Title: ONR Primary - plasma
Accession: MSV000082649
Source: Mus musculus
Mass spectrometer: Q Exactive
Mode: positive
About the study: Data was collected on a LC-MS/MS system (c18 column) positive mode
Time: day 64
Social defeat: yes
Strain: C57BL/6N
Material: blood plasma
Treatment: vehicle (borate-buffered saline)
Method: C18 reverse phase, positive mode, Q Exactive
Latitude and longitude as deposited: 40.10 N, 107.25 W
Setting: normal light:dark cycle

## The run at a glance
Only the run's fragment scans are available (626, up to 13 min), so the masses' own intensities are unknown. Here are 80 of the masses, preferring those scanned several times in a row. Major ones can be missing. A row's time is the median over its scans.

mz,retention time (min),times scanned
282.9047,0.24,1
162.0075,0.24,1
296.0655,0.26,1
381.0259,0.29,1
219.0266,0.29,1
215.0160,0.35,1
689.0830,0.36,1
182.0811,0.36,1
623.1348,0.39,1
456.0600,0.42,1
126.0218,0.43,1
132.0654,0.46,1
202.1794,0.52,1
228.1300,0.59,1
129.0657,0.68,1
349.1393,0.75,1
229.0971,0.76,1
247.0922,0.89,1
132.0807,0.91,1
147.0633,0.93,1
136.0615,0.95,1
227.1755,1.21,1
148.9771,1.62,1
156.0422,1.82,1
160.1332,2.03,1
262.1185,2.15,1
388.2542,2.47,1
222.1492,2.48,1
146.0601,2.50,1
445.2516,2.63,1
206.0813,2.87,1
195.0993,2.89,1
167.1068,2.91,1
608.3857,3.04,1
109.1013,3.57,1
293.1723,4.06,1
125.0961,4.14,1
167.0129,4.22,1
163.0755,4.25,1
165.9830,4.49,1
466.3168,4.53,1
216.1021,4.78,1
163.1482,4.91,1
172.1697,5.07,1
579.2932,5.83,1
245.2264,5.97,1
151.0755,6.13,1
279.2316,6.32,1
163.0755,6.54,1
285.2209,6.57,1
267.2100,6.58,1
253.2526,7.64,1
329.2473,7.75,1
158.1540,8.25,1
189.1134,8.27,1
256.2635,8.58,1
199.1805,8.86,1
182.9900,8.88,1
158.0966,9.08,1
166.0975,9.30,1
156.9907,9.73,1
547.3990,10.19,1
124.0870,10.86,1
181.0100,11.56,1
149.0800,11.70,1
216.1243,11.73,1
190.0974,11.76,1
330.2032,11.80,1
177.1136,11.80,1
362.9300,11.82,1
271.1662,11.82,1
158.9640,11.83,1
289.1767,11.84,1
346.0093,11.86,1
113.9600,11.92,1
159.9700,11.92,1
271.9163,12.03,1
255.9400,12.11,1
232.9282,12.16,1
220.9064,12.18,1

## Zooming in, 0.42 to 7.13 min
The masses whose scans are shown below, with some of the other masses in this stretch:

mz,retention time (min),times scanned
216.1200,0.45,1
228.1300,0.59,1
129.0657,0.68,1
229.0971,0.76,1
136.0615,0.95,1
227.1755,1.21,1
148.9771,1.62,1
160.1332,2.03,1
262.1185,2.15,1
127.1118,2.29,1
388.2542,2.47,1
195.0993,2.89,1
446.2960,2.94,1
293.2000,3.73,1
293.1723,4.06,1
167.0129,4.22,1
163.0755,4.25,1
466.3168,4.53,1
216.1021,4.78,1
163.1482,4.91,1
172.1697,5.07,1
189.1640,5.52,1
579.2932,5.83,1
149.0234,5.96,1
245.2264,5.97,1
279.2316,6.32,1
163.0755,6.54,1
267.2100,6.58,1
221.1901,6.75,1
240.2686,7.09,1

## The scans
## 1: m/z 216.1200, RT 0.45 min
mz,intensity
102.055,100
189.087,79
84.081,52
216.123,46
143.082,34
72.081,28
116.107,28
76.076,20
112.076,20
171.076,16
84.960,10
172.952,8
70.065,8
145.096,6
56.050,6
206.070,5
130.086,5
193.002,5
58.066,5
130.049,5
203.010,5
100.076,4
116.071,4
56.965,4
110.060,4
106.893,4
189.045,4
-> Likely formula C10H17NO4 ([M+H]+, ion C10H18NO4+). Confidence 0.70.
Peak assignments: 216.123 precursor | 130.086 C6H12NO2+ | 130.049 C5H8NO3+ | 116.107 C6H14NO+ | 116.071 C5H10NO2+ | 112.076 C6H10NO+ | 110.060 C6H8NO+ | 102.055 C4H8NO2+ | 100.076 C5H10NO+ | 84.081 C5H10N+ | 76.076 C3H10NO+ | 72.081 C4H10N+ | 70.065 C4H8N+ | 58.066 C3H8N+ | 56.050 C3H6N+

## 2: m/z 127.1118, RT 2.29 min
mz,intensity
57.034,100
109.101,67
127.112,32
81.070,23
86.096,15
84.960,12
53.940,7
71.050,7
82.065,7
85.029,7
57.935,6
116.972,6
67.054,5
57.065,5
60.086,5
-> Mass differences fit H2O to 109.101, C2H6O to 81.070. By mass alone: 109.101 C8H13+, 86.096 C5H12N+, 82.065 C5H8N+, 81.070 C6H9+, 71.050 C4H7O+, 67.054 C5H7+, 57.034 C3H5O+. Commonly read as 86.096 (leucine or isoleucine immonium), though other structures fit.

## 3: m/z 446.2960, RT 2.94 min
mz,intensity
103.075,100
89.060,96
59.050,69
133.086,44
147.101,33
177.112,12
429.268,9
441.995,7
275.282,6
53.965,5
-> [M+NH4]+ of C19H40O10, probably nonaethylene glycol monomethyl ether, COCCOCCOCCOCCOCCOCCOCCOCCOCCO. Confidence 0.74. Likely class: Organooxygen compounds.
Peak assignments: 429.268 C19H41O10+ | 177.112 C8H17O4+ | 147.101 C7H15O3+ from *CCOCCOCCOC | 133.086 C6H13O3+ | 103.075 C5H11O2+ from *CCOCCOC | 89.060 C4H9O2+ | 59.050 C3H7O+
Candidates for C19H40O10 [M+NH4]+, with the chance of each: nonaethylene glycol monomethyl ether, COCCOCCOCCOCCOCCOCCOCCOCCOCCO (0.74) | something else (0.26)

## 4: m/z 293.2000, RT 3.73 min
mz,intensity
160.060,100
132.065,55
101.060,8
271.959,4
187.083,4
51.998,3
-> By mass alone: 101.060 C5H9O2+.

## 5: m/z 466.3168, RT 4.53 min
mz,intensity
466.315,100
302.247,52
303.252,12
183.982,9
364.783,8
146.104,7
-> Ion formula probably C26H44NO6+. Confidence 0.72.
Peak assignments: 466.315 precursor | 302.247 C20H32NO+

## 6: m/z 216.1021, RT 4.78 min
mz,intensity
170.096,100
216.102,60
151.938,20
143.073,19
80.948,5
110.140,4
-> Likely formula C13H13NO2 ([M+H]+, ion C13H14NO2+). Confidence 0.88.
Peak assignments: 216.102 precursor | 170.096 C12H12N+ | 143.073 C10H9N+•

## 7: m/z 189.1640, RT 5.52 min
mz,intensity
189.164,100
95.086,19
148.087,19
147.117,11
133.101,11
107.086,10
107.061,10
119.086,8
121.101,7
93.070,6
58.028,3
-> The ion is C14H21+. This scan alone may not settle the call. Confidence 0.97.
Peak assignments: 189.164 precursor | 147.117 C11H15+ | 133.101 C10H13+ | 121.101 C9H13+ | 119.086 C9H11+ | 107.086 C8H11+ | 95.086 C7H11+ | 93.070 C7H9+

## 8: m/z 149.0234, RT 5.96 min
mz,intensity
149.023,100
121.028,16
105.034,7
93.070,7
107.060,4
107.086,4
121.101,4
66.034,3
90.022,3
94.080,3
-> The ion is C8H5O3+.

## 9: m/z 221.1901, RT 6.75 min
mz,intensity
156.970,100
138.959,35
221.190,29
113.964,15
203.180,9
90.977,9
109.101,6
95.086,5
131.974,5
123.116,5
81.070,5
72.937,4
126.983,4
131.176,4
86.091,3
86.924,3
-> Reads as inorganic or metal-containing ion. This scan alone may not settle the call. Confidence 0.78.

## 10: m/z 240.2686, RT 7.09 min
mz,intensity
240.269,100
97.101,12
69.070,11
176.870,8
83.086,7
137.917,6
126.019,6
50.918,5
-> The ion is C16H34N+. This scan alone may not settle the call. Confidence 0.97.
Peak assignments: 240.269 precursor | 97.101 C7H13+ | 83.086 C6H11+ | 69.070 C5H9+

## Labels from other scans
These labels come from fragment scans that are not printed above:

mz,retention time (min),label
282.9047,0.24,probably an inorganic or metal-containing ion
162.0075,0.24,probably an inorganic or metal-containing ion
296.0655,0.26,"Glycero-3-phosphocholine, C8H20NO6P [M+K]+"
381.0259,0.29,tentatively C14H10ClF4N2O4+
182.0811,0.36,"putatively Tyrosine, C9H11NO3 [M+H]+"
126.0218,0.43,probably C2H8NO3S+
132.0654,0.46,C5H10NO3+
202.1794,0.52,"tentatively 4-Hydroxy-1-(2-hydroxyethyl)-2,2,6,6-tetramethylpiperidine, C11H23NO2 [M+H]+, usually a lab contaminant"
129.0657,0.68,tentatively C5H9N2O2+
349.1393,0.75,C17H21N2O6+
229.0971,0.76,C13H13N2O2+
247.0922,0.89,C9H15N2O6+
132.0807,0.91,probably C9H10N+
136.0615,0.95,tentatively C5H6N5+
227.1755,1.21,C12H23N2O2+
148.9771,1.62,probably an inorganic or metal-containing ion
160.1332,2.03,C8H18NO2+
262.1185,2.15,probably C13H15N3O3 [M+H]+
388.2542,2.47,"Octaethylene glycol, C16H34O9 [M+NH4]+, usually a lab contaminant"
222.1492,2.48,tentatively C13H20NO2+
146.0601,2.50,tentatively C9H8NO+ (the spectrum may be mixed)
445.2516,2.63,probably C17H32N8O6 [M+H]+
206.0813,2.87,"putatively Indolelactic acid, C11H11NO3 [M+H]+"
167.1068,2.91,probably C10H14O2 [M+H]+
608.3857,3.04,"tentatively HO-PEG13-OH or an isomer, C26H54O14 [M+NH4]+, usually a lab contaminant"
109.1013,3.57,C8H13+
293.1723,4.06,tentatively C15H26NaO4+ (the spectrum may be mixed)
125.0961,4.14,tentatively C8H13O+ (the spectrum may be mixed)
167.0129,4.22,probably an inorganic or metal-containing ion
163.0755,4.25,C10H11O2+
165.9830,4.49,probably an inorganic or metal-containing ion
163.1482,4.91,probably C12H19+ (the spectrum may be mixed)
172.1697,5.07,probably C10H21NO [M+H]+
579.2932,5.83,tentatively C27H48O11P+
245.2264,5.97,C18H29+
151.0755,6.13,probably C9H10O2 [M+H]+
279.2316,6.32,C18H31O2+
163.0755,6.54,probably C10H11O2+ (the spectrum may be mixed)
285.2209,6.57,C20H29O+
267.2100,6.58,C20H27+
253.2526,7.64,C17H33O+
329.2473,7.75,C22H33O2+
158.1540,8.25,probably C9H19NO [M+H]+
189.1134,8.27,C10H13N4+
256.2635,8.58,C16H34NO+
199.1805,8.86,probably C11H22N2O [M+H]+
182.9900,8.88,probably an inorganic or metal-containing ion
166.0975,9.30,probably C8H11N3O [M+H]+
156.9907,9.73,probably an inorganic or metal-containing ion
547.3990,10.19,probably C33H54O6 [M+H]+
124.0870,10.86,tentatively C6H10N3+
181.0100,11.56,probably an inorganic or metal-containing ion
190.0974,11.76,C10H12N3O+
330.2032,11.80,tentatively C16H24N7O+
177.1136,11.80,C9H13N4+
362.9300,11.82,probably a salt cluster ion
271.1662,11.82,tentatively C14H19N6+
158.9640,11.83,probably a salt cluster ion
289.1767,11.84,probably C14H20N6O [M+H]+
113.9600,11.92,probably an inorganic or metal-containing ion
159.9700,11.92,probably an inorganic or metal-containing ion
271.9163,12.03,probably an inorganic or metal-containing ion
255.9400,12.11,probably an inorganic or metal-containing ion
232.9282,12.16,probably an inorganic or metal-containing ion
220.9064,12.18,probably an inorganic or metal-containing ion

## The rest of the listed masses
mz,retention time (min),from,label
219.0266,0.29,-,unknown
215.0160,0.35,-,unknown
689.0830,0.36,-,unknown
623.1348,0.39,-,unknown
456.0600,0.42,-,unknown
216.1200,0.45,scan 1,probably C10H17NO4 [M+H]+
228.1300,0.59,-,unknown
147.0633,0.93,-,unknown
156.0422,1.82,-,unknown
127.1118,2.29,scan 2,unknown
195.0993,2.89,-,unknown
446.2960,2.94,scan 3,"likely nonaethylene glycol monomethyl ether, C19H40O10 [M+NH4]+, usually a lab contaminant"
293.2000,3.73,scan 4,unknown
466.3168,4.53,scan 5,tentatively C26H44NO6+
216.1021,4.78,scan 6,probably C13H13NO2 [M+H]+
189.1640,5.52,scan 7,probably C14H21+
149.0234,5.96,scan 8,probably C8H5O3+
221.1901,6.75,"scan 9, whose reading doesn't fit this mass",unknown
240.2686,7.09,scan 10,probably C16H34N+
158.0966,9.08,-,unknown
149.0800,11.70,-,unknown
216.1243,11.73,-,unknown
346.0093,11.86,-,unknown